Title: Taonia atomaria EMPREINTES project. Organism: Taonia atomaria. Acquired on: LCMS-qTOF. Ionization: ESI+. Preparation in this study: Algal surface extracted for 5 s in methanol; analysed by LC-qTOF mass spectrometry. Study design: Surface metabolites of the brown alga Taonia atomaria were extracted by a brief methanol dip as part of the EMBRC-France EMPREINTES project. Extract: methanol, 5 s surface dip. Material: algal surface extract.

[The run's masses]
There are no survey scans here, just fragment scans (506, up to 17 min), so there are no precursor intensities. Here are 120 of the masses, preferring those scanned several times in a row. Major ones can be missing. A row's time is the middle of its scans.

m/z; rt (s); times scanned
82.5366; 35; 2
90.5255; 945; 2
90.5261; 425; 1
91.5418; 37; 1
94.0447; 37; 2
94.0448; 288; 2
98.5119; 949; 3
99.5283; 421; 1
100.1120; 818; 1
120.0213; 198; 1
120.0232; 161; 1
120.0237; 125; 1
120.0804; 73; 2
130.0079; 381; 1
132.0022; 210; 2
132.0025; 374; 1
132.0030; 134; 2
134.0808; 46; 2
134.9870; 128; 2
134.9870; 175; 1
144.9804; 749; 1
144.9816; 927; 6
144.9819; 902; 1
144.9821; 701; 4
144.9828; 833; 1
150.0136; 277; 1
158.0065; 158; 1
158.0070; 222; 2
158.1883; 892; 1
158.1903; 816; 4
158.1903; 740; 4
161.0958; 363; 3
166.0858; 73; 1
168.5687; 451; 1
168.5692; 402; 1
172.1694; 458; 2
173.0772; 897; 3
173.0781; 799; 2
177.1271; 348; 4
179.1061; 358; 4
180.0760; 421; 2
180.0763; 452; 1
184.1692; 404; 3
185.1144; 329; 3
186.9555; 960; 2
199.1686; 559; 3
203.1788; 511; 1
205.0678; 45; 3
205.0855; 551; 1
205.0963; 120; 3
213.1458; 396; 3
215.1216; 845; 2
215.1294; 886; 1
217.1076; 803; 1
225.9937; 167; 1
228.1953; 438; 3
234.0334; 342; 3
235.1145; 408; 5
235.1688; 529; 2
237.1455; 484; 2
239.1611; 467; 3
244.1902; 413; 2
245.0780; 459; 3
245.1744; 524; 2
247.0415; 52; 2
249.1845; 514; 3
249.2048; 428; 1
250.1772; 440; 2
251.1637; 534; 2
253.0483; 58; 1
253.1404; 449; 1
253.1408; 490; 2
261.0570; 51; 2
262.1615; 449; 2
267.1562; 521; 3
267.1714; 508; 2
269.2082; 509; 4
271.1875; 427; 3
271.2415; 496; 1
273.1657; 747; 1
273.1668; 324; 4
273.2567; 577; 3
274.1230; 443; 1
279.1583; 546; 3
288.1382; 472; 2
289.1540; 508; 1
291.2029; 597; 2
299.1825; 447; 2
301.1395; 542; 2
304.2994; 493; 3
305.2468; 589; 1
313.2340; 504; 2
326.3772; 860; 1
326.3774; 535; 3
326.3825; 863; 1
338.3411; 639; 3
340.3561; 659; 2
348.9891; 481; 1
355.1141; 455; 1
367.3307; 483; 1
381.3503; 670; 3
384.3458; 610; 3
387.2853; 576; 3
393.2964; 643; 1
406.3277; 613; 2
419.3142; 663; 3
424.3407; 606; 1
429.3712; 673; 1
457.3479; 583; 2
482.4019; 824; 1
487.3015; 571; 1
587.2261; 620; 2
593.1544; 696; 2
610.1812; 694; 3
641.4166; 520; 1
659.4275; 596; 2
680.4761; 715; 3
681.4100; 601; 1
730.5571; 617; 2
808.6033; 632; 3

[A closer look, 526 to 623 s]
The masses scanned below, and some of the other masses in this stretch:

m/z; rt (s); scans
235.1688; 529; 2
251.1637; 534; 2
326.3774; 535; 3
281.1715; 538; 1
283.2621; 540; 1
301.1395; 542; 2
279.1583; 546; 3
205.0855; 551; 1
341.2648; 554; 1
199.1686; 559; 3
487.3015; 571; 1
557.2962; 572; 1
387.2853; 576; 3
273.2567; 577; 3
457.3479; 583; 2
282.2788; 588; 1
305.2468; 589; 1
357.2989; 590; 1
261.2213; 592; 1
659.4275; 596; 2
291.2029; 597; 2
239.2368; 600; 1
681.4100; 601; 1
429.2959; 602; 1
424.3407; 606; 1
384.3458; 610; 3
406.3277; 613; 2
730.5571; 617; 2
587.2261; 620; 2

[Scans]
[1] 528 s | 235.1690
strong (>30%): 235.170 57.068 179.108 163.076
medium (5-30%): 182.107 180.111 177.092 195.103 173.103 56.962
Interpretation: C15H23O2+; most likely C15H22O2 as [M+H]+. No structure assigned. This scan alone may not settle the call.
Possible structures for C15H22O2 [M+H]+ (probability): 3,5-Ditert-butyl-4-hydroxybenzaldehyde, CC(C)(C)c1cc(C=O)cc(C(C)(C)C)c1O, p=23%; 3,5-Di-tert-butylsalicylaldehyde, CC(C)(C)c1cc(C=O)c(O)c(C(C)(C)C)c1, p=12%; none of these, p=65%
Fragment ions: 163.076 C10H11O2+; 177.092 C11H13O2+; 179.108 C11H15O2+; 235.170 C15H23O2+ precursor

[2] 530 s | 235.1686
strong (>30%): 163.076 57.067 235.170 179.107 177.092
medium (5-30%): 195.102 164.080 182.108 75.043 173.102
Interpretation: C15H23O2+; most likely C15H22O2 as [M+H]+. No structure assigned. This scan alone may not settle the call.
Possible structures for C15H22O2 [M+H]+ (probability): 3,5-Ditert-butyl-4-hydroxybenzaldehyde, CC(C)(C)c1cc(C=O)cc(C(C)(C)C)c1O, p=13%; 3,5-Di-tert-butylsalicylaldehyde, CC(C)(C)c1cc(C=O)c(O)c(C(C)(C)C)c1, p=10%; 3,5-Di-tert-butylbenzoic acid, CC(C)(C)c1cc(C(=O)O)cc(C(C)(C)C)c1, p=7%; none of these, p=70%
Fragment ions: 163.076 C10H11O2+; 177.092 C11H13O2+; 179.107 C11H15O2+; 235.170 C15H23O2+ precursor

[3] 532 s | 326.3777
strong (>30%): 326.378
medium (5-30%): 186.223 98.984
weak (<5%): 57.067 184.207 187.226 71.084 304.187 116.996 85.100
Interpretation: Likely Didecyl-dimethylammonium, CCCCCCCCCC[N+](C)(C)CCCCCCCCCC or a close isomer (C22H48N, [M]+). Likely class: Organonitrogen compounds. This scan alone may not settle the call.
Fragment ions: 85.100 C6H13+; 184.207 C12H26N+; 186.223 C12H28N+; 326.378 C22H48N+ precursor

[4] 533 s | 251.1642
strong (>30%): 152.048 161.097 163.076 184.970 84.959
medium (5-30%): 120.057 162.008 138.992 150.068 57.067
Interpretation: C15H23O3+; most likely C15H22O3 as [M+H]+. No structure assigned.
Fragment ions: 161.097 C11H13O+; 163.076 C10H11O2+

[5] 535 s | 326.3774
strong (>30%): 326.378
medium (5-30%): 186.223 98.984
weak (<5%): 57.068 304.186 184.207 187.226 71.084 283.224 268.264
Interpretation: Likely Didecyl-dimethylammonium, CCCCCCCCCC[N+](C)(C)CCCCCCCCCC or a close isomer (C22H48N, [M]+). This scan alone may not settle the call.
Fragment ions: 184.207 C12H26N+; 186.223 C12H28N+; 326.378 C22H48N+ precursor

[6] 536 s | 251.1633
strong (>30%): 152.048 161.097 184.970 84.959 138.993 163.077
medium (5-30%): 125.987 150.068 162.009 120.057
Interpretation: C15H23O3+; most likely C15H22O3 as [M+H]+. No structure assigned. Some main peaks are unassigned, so the spectrum may be mixed.

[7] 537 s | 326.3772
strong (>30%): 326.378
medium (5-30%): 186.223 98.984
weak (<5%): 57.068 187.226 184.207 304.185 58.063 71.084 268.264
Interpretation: Composition C22H48N+; not identified further. This scan alone may not settle the call.

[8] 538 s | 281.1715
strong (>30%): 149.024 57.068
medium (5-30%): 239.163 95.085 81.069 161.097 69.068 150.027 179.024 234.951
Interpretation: Best ion formula, uncertain: C14H26NaO4+. This ion alone may not settle the call.

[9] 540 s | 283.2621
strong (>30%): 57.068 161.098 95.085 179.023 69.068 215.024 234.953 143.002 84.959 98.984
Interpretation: Composition C18H35O2+; not identified further. Some main peaks are unassigned, so the spectrum may be mixed.

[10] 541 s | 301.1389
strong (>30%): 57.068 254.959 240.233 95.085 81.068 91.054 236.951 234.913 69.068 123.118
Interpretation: Best ion formula, uncertain: C16H22NaO4+. This scan alone may not settle the call. Some main peaks are unassigned, so the spectrum may be mixed.

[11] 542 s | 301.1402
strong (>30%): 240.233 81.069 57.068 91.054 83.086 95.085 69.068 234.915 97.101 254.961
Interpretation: Best ion formula, uncertain: C16H22NaO4+. This scan alone may not settle the call. Some main peaks are unassigned, so the spectrum may be mixed.

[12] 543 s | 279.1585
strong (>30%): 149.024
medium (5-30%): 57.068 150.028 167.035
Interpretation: [M+H]+ of C16H22O4; a weak lead is Dibutyl phthalate, CCCCOC(=O)c1ccccc1C(=O)OCCCC or something close to it. Likely class: Benzene and substituted derivatives.
Fragment ions: 149.024 C8H5O3+; 167.035 C8H7O4+

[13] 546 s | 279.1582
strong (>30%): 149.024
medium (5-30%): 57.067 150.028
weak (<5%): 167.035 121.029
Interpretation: [M+H]+ of C16H22O4; a weak lead is Dibutyl phthalate, CCCCOC(=O)c1ccccc1C(=O)OCCCC or something close to it.
Fragment ions: 149.024 C8H5O3+; 167.035 C8H7O4+

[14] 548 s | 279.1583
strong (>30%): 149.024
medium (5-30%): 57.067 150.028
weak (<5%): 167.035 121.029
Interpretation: [M+H]+ of C16H22O4; a weak lead is Dibutyl phthalate, CCCCOC(=O)c1ccccc1C(=O)OCCCC or something close to it. Likely class: Benzene and substituted derivatives.
Fragment ions: 149.024 C8H5O3+

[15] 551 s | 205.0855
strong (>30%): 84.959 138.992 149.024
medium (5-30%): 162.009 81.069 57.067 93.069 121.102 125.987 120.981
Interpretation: Best ion formula, uncertain: C12H13O3+. Some main peaks are unassigned, so the spectrum may be mixed.

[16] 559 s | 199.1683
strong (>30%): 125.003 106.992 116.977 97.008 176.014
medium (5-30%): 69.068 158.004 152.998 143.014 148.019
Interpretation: C12H23O2+; most likely C12H22O2 as [M+H]+. No structure assigned. Some main peaks are unassigned, so the spectrum may be mixed.

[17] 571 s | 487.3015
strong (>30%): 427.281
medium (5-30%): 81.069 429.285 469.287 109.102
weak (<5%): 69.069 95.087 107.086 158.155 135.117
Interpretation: C27H44NaO6+; most likely C27H44O6 as [M+Na]+. No structure assigned.
Fragment ions: 95.087 C7H11+; 107.086 C8H11+; 109.102 C8H13+; 427.281 C25H40NaO4+

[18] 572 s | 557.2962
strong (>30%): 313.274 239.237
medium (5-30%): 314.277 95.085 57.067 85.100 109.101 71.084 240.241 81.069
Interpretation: Tentatively the lipid SQMG 16:0 (C25H48O11S, [M+H]+).
Fragment ions: 85.100 C6H13+; 95.085 C7H11+; 109.101 C8H13+; 239.237 C16H31O+; 313.274 C19H37O3+

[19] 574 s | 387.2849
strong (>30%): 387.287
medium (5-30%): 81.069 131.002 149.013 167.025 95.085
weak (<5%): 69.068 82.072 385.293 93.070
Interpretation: Low-mass fragments fit 95.085 C7H11+, 93.070 C7H9+. Formula: undetermined. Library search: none.

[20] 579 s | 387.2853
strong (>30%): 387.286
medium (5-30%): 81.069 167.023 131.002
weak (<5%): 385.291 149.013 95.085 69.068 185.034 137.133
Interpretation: Low-mass fragments fit 137.133 C10H17+. Formula: undetermined. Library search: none.

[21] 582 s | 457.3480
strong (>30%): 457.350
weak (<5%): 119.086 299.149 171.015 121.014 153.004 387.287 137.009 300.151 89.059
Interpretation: Low-mass fragments fit 119.086 C9H11+, 89.059 C4H9O2+. Possible markers: 89.059 (polyethylene glycol unit). Formula: undetermined. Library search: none.

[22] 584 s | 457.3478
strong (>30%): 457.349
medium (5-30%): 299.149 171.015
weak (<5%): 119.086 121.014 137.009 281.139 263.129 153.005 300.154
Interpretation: Low-mass fragments fit 119.086 C9H11+. Formula: undetermined. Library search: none.

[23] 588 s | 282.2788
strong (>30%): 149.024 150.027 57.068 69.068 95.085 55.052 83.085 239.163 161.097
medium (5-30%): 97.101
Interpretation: Best ion formula, uncertain: C18H36NO+. This scan alone may not settle the call. Some main peaks are unassigned, so the spectrum may be mixed.

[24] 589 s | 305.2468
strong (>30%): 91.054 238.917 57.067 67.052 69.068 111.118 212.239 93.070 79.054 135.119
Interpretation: Composition C20H33O2+; not identified further. This scan alone may not settle the call.

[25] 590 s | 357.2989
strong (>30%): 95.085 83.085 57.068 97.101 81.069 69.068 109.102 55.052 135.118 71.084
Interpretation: C21H41O4+; most likely C21H40O4 as [M+H]+. No structure assigned. Likely class: Glycerolipids.
Fragment ions: 81.069 C6H9+; 83.085 C6H11+; 95.085 C7H11+; 97.101 C7H13+; 109.102 C8H13+; 135.118 C10H15+

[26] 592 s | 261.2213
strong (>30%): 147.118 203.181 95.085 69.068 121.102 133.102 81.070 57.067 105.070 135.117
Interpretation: Formula candidates: C18H29O+, score 0.53. Assuming C18H29O+: fragment formulas: 203.181 C15H23+, 147.118 C11H15+, 135.117 C10H15+, 133.102 C10H13+, 121.102 C9H13+, 105.070 C8H9+, 95.085 C7H11+, 81.070 C6H9+. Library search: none.

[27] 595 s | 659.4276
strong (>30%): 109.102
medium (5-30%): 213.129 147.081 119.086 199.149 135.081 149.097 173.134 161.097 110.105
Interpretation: Level 2: Fucoxanthin | C42H58O6 | [M+H]+ | CC(=O)OC1CC(C)(C)C(=C=CC(C)=CC=CC(C)=CC=CC=C(C)C=CC=C(C)C(=O)CC23OC2(C)CC(O)CC3(C)C)C(C)(O)C1.
Fragment ions: 109.102 C8H13+; 119.086 C9H11+; 135.081 C9H11O+; 147.081 C10H11O+; 149.097 C10H13O+; 161.097 C11H13O+; 173.134 C13H17+; 199.149 C15H19+; 213.129 C15H17O+

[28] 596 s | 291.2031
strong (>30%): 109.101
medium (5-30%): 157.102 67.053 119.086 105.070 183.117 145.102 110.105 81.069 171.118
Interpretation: Low-mass fragments fit 109.101 C8H13+. Formula candidates: C17H27N2O2+, score 0.15. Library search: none.

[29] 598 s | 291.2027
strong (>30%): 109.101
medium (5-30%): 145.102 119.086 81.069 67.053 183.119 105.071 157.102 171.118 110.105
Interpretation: Low-mass fragments fit 109.101 C8H13+. Formula: undetermined. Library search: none.

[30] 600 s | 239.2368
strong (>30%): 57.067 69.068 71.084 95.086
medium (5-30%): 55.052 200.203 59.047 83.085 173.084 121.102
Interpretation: Composition C16H31O+; not identified further. Some main peaks are unassigned, so the spectrum may be mixed.

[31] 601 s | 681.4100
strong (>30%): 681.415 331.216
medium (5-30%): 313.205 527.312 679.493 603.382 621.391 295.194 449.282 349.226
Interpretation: Elutes with scan 27, and together they fit one molecule, C42H58O6, as [M+H]+ there and [M+Na]+ here. So this ion is probably C42H58NaO6+.

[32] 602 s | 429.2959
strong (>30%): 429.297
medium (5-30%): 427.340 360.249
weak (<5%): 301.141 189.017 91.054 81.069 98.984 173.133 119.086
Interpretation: Composition C25H42NaO4+; not identified further. This ion alone may not settle the call.

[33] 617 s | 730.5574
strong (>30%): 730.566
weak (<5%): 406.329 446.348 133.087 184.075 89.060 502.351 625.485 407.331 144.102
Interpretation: Best ion formula, uncertain: C44H76NO7+.
Fragment ions: 144.102 C7H14NO2+; 184.075 C12H10NO+; 446.348 C24H48NO6+; 502.351 C30H48NO5+; 625.485 C40H65O5+; 730.566 C44H76NO7+ precursor

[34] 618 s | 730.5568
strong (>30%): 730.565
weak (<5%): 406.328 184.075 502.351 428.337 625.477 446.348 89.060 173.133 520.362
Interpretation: Low-mass fragments fit 173.133 C13H17+, 89.060 C4H9O2+. Possible markers: 89.060 (polyethylene glycol unit). Formula candidates: C42H77NNaO7+, score 0.13. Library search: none.

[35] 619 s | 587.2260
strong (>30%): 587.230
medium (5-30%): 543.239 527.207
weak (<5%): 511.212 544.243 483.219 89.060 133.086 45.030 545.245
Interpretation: Losses from the precursor: CO2 to 543.239, C2H4O2 to 527.207. Low-mass fragments fit 89.060 C4H9O2+. Possible markers: 89.060 (polyethylene glycol unit). Formula: undetermined. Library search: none.

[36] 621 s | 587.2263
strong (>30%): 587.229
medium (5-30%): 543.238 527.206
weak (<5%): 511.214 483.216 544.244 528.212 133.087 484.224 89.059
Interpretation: Losses from the precursor: CO2 to 543.238, C2H4O2 to 527.206. Low-mass fragments fit 89.059 C4H9O2+. Formula: undetermined. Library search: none.

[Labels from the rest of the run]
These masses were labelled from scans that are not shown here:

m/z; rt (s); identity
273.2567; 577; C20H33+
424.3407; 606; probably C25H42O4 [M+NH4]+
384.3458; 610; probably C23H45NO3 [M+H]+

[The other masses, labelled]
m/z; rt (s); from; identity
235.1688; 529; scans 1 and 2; probably C15H22O2 [M+H]+
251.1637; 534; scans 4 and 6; probably C15H22O3 [M+H]+
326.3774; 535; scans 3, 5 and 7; likely Didecyl-dimethylammonium or an isomer, C22H48N [M]+, usually a lab contaminant
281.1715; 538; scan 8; tentatively C14H26NaO4+
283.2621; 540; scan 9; probably C18H35O2+ (the spectrum may be mixed)
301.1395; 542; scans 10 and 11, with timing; probably [M+Na]+ of the molecule that gives 279.1583 (tentatively Dibutyl phthalate or an isomer), usually a lab contaminant
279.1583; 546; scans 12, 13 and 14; tentatively Dibutyl phthalate or an isomer, C16H22O4 [M+H]+, usually a lab contaminant
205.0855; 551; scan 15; tentatively C12H13O3+ (the spectrum may be mixed)
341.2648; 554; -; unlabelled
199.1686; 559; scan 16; probably C12H22O2 [M+H]+ (the spectrum may be mixed)
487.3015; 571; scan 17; probably C27H44O6 [M+Na]+
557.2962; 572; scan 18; tentatively SQMG 16:0, C25H48O11S [M+H]+
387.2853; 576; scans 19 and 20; unlabelled
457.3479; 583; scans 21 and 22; unlabelled
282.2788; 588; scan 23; tentatively C18H36NO+ (the spectrum may be mixed)
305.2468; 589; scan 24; probably C20H33O2+
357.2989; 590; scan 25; probably C21H40O4 [M+H]+
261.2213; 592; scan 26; unlabelled
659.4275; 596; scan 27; putatively Fucoxanthin, C42H58O6 [M+H]+
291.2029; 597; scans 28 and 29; unlabelled
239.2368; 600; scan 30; probably C16H31O+ (the spectrum may be mixed)
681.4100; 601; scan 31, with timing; probably [M+Na]+ of the molecule that gives 659.4275 (putatively Fucoxanthin)
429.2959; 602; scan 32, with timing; probably [M+Na]+ of the molecule that gives 424.3407 (C25H42O4)
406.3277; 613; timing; probably [M+Na]+ of the molecule that gives 384.3458 (C23H45NO3)
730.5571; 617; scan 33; tentatively C44H76NO7+
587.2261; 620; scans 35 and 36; unlabelled

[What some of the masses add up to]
- At 546 s, 2 masses probably come from one molecule, tentatively Dibutyl phthalate or an isomer (C16H22O4), usually a lab contaminant: 279.1583 [M+H]+ and 301.1395 [M+Na]+.
- At 596 s, 2 masses probably come from one molecule, putatively Fucoxanthin (C42H58O6): 659.4275 [M+H]+ and 681.4100 [M+Na]+.
- At 606 s, 2 masses probably come from one molecule, C25H42O4: 424.3407 [M+NH4]+ and 429.2959 [M+Na]+.
- At 610 s, 2 masses probably come from one molecule, C23H45NO3: 384.3458 [M+H]+ and 406.3277 [M+Na]+.